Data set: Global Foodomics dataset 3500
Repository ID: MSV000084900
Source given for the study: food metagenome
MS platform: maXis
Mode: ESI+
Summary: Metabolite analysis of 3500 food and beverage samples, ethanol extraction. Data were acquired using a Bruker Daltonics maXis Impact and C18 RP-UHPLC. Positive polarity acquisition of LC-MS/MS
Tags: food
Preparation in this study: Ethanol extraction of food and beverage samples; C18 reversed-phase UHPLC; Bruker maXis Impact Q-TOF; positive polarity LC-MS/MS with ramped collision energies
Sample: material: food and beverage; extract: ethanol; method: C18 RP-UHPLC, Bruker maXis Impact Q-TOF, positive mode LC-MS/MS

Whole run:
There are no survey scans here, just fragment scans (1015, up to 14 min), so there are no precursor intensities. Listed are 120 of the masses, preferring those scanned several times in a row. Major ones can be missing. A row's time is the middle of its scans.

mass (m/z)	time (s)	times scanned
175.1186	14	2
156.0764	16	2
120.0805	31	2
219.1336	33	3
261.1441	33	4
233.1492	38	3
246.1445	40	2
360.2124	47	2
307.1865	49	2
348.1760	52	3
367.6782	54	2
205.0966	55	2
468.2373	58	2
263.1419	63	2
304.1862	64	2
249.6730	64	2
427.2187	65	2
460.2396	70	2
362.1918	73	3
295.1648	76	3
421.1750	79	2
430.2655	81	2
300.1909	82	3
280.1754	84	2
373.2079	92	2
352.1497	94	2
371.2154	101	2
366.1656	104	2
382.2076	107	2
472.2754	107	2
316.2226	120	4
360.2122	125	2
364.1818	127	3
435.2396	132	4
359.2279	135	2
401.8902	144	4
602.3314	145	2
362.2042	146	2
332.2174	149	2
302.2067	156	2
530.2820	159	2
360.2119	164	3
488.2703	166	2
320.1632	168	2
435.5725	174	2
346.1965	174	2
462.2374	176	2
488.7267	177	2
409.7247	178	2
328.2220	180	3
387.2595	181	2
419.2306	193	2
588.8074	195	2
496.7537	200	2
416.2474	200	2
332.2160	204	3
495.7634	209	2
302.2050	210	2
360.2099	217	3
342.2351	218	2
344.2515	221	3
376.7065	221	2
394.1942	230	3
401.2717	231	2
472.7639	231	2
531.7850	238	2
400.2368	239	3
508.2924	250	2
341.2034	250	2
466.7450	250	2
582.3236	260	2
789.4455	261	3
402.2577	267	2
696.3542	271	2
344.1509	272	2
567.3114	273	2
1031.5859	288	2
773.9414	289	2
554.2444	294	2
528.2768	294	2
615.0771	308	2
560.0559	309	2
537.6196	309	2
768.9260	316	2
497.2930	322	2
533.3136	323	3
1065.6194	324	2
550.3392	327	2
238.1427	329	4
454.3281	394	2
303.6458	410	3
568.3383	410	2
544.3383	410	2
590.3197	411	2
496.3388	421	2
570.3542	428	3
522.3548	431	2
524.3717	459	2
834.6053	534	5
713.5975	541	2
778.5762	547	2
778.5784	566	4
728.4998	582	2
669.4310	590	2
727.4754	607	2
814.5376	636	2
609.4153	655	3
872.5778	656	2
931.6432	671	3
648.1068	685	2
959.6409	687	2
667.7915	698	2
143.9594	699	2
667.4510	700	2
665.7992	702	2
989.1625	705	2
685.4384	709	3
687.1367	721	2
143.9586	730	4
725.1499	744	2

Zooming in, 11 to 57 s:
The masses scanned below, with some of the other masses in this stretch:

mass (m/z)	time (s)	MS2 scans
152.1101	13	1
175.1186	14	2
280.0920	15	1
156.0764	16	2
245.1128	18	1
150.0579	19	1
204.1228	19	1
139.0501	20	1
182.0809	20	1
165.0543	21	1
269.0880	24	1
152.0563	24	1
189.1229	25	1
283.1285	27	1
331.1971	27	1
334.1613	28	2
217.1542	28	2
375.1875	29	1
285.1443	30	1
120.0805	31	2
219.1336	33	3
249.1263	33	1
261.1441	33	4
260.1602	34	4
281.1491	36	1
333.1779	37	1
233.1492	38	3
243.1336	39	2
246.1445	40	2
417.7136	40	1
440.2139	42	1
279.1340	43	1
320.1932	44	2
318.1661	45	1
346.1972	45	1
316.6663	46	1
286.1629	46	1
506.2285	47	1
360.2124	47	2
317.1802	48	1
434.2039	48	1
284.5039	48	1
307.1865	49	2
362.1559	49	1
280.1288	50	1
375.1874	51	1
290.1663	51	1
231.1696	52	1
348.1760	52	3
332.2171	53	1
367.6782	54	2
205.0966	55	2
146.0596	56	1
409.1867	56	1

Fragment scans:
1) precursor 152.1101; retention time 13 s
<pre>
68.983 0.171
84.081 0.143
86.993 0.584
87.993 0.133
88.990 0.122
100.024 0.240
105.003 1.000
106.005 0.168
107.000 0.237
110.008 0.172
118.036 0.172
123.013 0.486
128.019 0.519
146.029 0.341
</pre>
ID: No formula scored well. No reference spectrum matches.

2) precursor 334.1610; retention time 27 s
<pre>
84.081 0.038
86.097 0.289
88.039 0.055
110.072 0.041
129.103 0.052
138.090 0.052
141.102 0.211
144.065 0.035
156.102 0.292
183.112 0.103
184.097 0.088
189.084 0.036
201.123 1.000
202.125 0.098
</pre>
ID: Ion C13H24N3O7+, likely [M+H]+ of C13H23N3O7; structure open.

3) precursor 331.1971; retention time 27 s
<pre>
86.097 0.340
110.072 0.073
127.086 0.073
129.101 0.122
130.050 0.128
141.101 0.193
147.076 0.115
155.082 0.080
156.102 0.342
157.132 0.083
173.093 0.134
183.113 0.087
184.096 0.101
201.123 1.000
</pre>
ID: Tentative composition C14H27N4O5+.
Structure candidates for C14H26N4O5 [M+H]+, most likely first:
  Ile-Ala-Gln, CCC(C)C(N)C(=O)NC(C)C(=O)NC(CCC(N)=O)C(=O)O 7%
  Leu-Ala-Gln, CC(C)CC(N)C(=O)NC(C)C(=O)NC(CCC(N)=O)C(=O)O 5%
  CCC(NC(=O)C(CC(=O)O)NC(=O)C(N)C(C)CC)C(N)=O (in silico) 3%
  none of these 85%

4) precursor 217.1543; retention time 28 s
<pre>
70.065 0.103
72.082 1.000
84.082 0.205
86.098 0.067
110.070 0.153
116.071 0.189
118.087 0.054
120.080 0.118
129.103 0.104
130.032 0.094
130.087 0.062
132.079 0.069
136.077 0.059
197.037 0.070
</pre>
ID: Composition C10H21N2O3+; not identified further. A better scan would help confirm this.

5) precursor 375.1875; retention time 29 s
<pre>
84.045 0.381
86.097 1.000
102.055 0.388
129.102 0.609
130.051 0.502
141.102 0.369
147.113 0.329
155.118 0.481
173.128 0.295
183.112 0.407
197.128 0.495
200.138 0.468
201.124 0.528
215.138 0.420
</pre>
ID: Ion C15H27N4O7+, likely [M+H]+ of C15H26N4O7; structure open.

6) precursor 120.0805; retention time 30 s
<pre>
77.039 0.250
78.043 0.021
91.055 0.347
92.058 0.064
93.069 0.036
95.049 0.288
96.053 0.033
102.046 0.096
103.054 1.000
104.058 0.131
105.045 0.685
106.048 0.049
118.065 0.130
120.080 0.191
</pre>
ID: Losses from the precursor: NH3 to 103.054. Composition C8H10N+; not identified further. May be an in-source fragment.

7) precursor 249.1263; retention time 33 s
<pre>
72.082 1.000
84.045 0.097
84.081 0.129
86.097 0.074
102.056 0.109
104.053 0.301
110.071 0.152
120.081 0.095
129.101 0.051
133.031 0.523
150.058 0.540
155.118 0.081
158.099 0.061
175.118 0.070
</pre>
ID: Composition C10H21N2O3S+; not identified further. Class: Carboxylic acids and derivatives.

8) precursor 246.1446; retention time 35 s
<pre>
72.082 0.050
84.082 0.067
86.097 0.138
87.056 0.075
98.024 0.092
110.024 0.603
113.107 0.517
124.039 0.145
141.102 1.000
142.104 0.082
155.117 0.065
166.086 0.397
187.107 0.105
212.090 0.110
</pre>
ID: [M+H]+ of C10H19N3O4; a weak lead is Asn-Leu, CC(C)CC(NC(=O)C(N)CC(N)=O)C(=O)O or something close to it. Class: Carboxylic acids and derivatives.

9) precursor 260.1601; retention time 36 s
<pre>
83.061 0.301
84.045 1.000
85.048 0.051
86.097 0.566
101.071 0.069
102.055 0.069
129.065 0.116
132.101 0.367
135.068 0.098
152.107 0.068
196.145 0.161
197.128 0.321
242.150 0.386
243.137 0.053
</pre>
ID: Losses from the precursor: H2O to 242.150, CH2O2 + H2O to 196.145. [M+H]+ of C11H21N3O4; a weak lead is Gln-Leu, CC(C)CC(NC(=O)C(N)CCC(N)=O)C(=O)O or something close to it. Class: Carboxylic acids and derivatives.

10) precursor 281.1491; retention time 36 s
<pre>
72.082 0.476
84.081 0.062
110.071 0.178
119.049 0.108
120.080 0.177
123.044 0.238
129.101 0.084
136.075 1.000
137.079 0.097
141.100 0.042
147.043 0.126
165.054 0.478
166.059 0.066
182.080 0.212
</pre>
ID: Ion C14H21N2O4+, likely [M+H]+ of C14H20N2O4; structure open. Class: Carboxylic acids and derivatives.

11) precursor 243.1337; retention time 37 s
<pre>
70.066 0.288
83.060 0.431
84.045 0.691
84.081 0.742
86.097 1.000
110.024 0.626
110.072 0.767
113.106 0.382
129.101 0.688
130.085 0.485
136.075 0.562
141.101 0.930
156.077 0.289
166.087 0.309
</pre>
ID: Composition C11H19N2O4+; not identified further.

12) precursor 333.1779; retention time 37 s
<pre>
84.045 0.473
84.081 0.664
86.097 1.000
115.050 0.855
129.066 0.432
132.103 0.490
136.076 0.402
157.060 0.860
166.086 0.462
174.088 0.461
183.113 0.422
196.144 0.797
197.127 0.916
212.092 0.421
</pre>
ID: By mass alone: 157.060 C6H9N2O3+, 136.076 C8H10NO+, 86.097 C5H12N+, 84.081 C5H10N+, 84.045 C4H6NO+. No formula scored well. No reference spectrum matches.

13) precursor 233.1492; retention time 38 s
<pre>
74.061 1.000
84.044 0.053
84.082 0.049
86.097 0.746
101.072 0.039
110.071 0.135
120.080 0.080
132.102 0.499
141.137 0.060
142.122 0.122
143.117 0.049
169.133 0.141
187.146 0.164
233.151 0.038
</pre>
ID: Losses from the precursor: CH2O2 + H2O to 169.133. Composition C10H21N2O4+; not identified further. Class: Carboxylic acids and derivatives.

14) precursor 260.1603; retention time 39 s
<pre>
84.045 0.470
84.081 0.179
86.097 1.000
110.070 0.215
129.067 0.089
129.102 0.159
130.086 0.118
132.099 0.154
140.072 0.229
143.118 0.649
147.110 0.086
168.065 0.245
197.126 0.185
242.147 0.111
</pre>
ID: Ion C11H22N3O4+, likely [M+H]+ of C11H21N3O4; structure open. Class: Carboxylic acids and derivatives.
Structure candidates for C11H21N3O4 [M+H]+, most likely first:
  Gly-Ile-Ala, CCC(C)C(NC(=O)CN)C(=O)NC(C)C(=O)O 9%
  Gly-Ala-Ile, CCC(C)C(NC(=O)C(C)NC(=O)CN)C(=O)O 6%
  Ala-Gly-Ile, CCC(C)C(NC(=O)CNC(=O)C(C)N)C(=O)O 4%
  Gly-Leu-Ala, CC(C)CC(NC(=O)CN)C(=O)NC(C)C(=O)O 3%
  none of these 78%

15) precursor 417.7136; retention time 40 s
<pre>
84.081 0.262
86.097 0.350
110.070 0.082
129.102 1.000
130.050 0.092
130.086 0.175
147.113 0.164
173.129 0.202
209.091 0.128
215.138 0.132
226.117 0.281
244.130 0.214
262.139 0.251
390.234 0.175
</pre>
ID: By mass alone: 130.086 C6H12NO2+, 130.050 C5H8NO3+, 110.070 C5H8N3+, 86.097 C5H12N+, 84.081 C5H10N+. No formula scored well. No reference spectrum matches.

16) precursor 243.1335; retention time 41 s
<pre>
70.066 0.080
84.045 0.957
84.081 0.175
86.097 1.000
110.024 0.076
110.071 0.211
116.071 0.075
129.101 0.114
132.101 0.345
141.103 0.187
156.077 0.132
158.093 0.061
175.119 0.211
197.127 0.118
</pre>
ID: Composition C11H19N2O4+; not identified further. Class: Carboxylic acids and derivatives.

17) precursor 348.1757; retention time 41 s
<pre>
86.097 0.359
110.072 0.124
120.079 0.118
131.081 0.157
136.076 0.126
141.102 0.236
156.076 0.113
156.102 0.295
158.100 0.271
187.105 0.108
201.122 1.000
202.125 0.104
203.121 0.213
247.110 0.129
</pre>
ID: Tentative composition C14H26N3O7+.
Structure candidates for C14H25N3O7 [M+H]+, most likely first:
  Asp-Leu-Thr, CC(C)CC(NC(=O)C(N)CC(=O)O)C(=O)NC(C(=O)O)C(C)O 16%
  Asp-Ile-Thr, CCC(C)C(NC(=O)C(N)CC(=O)O)C(=O)NC(C(=O)O)C(C)O 9%
  Leu-Asp-Thr, CC(C)CC(N)C(=O)NC(CC(=O)O)C(=O)NC(C(=O)O)C(C)O 3%
  none of these 72%

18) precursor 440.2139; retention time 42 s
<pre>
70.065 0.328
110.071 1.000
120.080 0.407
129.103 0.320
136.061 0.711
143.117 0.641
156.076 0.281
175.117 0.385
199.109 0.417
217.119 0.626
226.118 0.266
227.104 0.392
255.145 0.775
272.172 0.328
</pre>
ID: By mass alone: 156.076 C6H10N3O2+, 70.065 C4H8N+. No formula scored well. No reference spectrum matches.

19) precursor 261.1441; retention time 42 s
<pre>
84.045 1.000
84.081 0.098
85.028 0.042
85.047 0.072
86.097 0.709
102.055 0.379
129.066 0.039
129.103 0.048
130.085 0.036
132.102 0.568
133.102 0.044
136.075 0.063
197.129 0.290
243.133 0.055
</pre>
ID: Ion C11H21N2O5+, likely [M+H]+ of C11H20N2O5; structure open. Class: Carboxylic acids and derivatives.
Structure candidates for C11H20N2O5 [M+H]+, most likely first:
  Glu-Leu, CC(C)CC(NC(=O)C(N)CCC(=O)O)C(=O)O 50%
  glutamylisoleucine, CCC(C)C(NC(=O)C(N)CCC(=O)O)C(=O)O 4%
  none of these 46%

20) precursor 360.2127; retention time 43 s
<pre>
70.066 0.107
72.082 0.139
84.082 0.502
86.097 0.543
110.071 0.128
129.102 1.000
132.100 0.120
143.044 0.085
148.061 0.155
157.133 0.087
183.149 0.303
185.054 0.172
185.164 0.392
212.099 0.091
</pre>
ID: Ion C16H30N3O6+, likely [M+H]+ of C16H29N3O6; structure open.

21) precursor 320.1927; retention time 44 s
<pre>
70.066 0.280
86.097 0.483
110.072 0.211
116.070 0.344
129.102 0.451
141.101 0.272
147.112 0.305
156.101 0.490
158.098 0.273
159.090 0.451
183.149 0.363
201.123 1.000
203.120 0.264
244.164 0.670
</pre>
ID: By mass alone: 147.112 C6H15N2O2+, 116.070 C5H10NO2+, 86.097 C5H12N+. Tentative formulas, best first: C12H26N5O5+, score 0.14. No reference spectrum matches.

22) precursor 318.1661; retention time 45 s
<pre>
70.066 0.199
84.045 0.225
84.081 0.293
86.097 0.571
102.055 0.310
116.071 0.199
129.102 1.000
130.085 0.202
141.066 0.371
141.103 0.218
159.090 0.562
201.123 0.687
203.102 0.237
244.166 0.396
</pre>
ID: Losses from the precursor: C2H2O3 to 244.166. Ion C13H24N3O6+, likely [M+H]+ of C13H23N3O6; structure open. A better scan would help confirm this.
Structure candidates for C13H23N3O6 [M+H]+, most likely first:
  Gly-Glu-Leu, CC(C)CC(NC(=O)C(CCC(=O)O)NC(=O)CN)C(=O)O 10%
  Gly-Glu-Ile, CCC(C)C(NC(=O)C(CCC(=O)O)NC(=O)CN)C(=O)O 6%
  none of these 84%

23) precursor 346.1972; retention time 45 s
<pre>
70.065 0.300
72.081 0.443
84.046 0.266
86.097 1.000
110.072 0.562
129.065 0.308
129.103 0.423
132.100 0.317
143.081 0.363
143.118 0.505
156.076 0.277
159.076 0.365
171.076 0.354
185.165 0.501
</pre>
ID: Losses from the precursor: C8H13NO5 to 143.118. Ion C15H28N3O6+, likely [M+H]+ of C15H27N3O6; structure open. A better scan would help confirm this.

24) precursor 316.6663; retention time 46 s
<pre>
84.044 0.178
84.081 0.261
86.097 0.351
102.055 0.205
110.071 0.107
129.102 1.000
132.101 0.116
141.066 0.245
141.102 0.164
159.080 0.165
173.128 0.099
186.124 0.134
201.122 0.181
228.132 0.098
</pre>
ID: By mass alone: 102.055 C4H8NO2+, 86.097 C5H12N+, 84.081 C5H10N+, 84.044 C4H6NO+. No formula scored well. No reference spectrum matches.

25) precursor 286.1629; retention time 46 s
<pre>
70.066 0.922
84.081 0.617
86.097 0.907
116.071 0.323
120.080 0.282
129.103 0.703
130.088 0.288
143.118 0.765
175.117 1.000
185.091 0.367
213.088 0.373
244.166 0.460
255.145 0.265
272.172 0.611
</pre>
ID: By mass alone: 143.118 C7H15N2O+, 116.071 C5H10NO2+, 86.097 C5H12N+, 84.081 C5H10N+. No formula scored well. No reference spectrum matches.

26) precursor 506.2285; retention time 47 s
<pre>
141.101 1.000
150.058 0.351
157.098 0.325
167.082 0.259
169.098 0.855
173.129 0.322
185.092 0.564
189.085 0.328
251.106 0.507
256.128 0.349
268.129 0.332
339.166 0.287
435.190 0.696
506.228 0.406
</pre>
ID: Tentative composition C20H36N5O8S+.

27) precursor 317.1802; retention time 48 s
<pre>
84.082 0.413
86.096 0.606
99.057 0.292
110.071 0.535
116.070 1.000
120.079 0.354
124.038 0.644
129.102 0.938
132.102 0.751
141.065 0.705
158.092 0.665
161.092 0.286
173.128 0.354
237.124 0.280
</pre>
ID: Ion C13H25N4O5+, likely [M+H]+ of C13H24N4O5; structure open.

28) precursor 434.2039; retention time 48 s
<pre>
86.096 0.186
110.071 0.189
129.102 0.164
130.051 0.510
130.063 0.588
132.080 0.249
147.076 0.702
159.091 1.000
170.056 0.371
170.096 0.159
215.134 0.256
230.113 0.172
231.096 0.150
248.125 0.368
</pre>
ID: [M+H]+ of C20H27N5O6; probably CC(O)C(NC(=O)C(N)Cc1c[nH]c2ccccc12)C(=O)NC(CCC(N)=O)C(=O)O or a near isomer. Class: Polypeptides.

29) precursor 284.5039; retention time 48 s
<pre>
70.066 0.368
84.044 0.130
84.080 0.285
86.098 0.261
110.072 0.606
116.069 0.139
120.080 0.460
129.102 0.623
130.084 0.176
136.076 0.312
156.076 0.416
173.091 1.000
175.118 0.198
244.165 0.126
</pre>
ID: By mass alone: 84.080 C5H10N+, 84.044 C4H6NO+. No formula scored well. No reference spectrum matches.

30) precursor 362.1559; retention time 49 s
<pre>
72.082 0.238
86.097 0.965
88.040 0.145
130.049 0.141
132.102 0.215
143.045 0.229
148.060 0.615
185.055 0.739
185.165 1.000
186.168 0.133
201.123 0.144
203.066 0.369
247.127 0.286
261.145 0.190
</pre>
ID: Ion C14H24N3O8+, likely [M+H]+ of C14H23N3O8; structure open.
Structure candidates for C14H23N3O8 [M+H]+, most likely first:
  Asp-Asp-Leu, CC(C)CC(NC(=O)C(CC(=O)O)NC(=O)C(N)CC(=O)O)C(=O)O 23%
  Asp-Asp-Ile, CCC(C)C(NC(=O)C(CC(=O)O)NC(=O)C(N)CC(=O)O)C(=O)O 13%
  Leu-Asp-Asp, CC(C)CC(N)C(=O)NC(CC(=O)O)C(=O)NC(CC(=O)O)C(=O)O 5%
  Asp-Ile-Asp, CCC(C)C(NC(=O)C(N)CC(=O)O)C(=O)NC(CC(=O)O)C(=O)O 3%
  none of these 56%

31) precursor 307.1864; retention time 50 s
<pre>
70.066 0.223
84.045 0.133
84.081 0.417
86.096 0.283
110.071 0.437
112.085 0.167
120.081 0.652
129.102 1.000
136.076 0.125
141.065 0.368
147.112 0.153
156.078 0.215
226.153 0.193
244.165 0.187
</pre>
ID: By mass alone: 147.112 C6H15N2O2+, 86.096 C5H12N+, 84.081 C5H10N+. No formula scored well. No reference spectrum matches.

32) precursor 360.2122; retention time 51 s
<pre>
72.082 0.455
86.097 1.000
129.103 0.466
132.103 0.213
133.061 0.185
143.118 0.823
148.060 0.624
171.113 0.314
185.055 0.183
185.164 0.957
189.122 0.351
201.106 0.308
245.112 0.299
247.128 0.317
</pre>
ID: Ion C16H30N3O6+, likely [M+H]+ of C16H29N3O6; structure open.
Structure candidates for C16H29N3O6 [M+H]+, most likely first:
  Ile-Val-Glu, CCC(C)C(N)C(=O)NC(C(=O)NC(CCC(=O)O)C(=O)O)C(C)C 20%
  Leu-Val-Glu, CC(C)CC(N)C(=O)NC(C(=O)NC(CCC(=O)O)C(=O)O)C(C)C 19%
  Val-Ile-Glu, CCC(C)C(NC(=O)C(N)C(C)C)C(=O)NC(CCC(=O)O)C(=O)O 8%
  Val-Leu-Glu, CC(C)CC(NC(=O)C(N)C(C)C)C(=O)NC(CCC(=O)O)C(=O)O 4%
  none of these 49%

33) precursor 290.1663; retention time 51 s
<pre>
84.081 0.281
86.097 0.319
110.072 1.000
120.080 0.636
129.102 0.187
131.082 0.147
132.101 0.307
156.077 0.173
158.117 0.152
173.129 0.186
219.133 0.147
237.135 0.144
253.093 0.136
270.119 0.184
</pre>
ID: By mass alone: 86.097 C5H12N+, 84.081 C5H10N+. No formula scored well. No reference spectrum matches.

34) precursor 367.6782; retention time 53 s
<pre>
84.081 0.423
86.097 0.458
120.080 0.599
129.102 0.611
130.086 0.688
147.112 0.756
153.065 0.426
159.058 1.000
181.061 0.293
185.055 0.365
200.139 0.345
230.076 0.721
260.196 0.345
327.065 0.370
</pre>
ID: By mass alone: 147.112 C6H15N2O2+, 86.097 C5H12N+, 84.081 C5H10N+. No formula scored well. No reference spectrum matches.

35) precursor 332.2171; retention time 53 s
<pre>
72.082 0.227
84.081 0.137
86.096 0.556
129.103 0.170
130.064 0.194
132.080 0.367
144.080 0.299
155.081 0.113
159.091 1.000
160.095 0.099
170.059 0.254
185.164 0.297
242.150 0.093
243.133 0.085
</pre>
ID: Ion C15H30N3O5+, likely [M+H]+ of C15H29N3O5; structure open. A better scan would help confirm this.

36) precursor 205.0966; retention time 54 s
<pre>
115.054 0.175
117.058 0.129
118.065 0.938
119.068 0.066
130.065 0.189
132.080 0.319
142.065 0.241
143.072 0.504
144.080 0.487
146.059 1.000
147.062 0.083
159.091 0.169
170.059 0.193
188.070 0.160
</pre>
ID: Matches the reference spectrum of Tryptophan. Formula C11H12N2O2, ion [M+H]+, structure C(=O)(O)C(N)Cc1c[nH]c2ccccc12. Compound class: Indoles and derivatives.

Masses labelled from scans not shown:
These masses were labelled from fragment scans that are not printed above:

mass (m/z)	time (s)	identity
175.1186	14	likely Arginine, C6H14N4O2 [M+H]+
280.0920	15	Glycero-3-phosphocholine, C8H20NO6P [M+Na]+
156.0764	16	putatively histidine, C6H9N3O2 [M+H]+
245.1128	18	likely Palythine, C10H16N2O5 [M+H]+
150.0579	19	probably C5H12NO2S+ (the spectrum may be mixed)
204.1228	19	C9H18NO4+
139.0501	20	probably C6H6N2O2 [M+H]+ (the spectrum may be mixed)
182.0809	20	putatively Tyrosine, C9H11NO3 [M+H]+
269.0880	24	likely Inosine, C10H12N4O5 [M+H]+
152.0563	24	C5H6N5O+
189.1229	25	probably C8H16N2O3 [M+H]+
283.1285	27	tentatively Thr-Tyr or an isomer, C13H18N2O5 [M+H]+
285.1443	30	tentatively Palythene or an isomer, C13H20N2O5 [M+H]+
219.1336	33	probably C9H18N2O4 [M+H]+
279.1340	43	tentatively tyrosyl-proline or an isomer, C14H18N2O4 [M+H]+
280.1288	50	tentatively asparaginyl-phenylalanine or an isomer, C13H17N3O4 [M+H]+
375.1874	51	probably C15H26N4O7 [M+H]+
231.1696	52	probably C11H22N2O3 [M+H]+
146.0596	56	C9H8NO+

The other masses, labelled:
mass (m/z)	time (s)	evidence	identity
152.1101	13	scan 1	not assigned
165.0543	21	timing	probably [M+H-NH3]+ of the molecule that gives 182.0809 (putatively Tyrosine)
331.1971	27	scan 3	tentatively C14H27N4O5+
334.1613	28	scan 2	probably C13H23N3O7 [M+H]+
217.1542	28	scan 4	probably C10H21N2O3+
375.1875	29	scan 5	probably C15H26N4O7 [M+H]+
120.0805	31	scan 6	probably C8H10N+
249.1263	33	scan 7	C10H21N2O3S+
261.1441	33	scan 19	probably C11H20N2O5 [M+H]+
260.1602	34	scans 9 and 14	tentatively Gln-Leu or an isomer, C11H21N3O4 [M+H]+
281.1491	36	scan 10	probably C14H20N2O4 [M+H]+
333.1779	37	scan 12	not assigned
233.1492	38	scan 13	C10H21N2O4+
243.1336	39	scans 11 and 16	C11H19N2O4+
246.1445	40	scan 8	tentatively Asn-Leu or an isomer, C10H19N3O4 [M+H]+
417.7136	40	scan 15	not assigned
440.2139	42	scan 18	not assigned
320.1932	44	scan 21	not assigned
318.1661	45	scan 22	probably C13H23N3O6 [M+H]+
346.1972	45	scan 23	probably C15H27N3O6 [M+H]+
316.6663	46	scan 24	not assigned
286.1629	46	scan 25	not assigned
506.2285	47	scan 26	tentatively C20H36N5O8S+
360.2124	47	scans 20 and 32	probably C16H29N3O6 [M+H]+
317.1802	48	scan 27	probably C13H24N4O5 [M+H]+
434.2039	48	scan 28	likely CC(O)C(NC(=O)C(N)Cc1c[nH]c2ccccc12)C(=O)NC(CCC(N)=O)C(=O)O or an isomer, C20H27N5O6 [M+H]+
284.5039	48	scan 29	not assigned
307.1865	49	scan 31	not assigned
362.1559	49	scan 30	probably C14H23N3O8 [M+H]+
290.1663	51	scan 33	not assigned
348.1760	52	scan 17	tentatively C14H26N3O7+
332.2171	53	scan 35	probably C15H29N3O5 [M+H]+
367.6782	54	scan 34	not assigned
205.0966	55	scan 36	putatively Tryptophan, C11H12N2O2 [M+H]+
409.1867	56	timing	probably [2M+H]+ of the molecule that gives 205.0966 (putatively Tryptophan)

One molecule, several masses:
- At 20 s, 2 masses probably come from one molecule, putatively Tyrosine (C9H11NO3): 182.0809 [M+H]+ and 165.0543 [M+H-NH3]+.
- At 55 s, 2 masses probably come from one molecule, putatively Tryptophan (C11H12N2O2): 205.0966 [M+H]+ and 409.1867 [2M+H]+.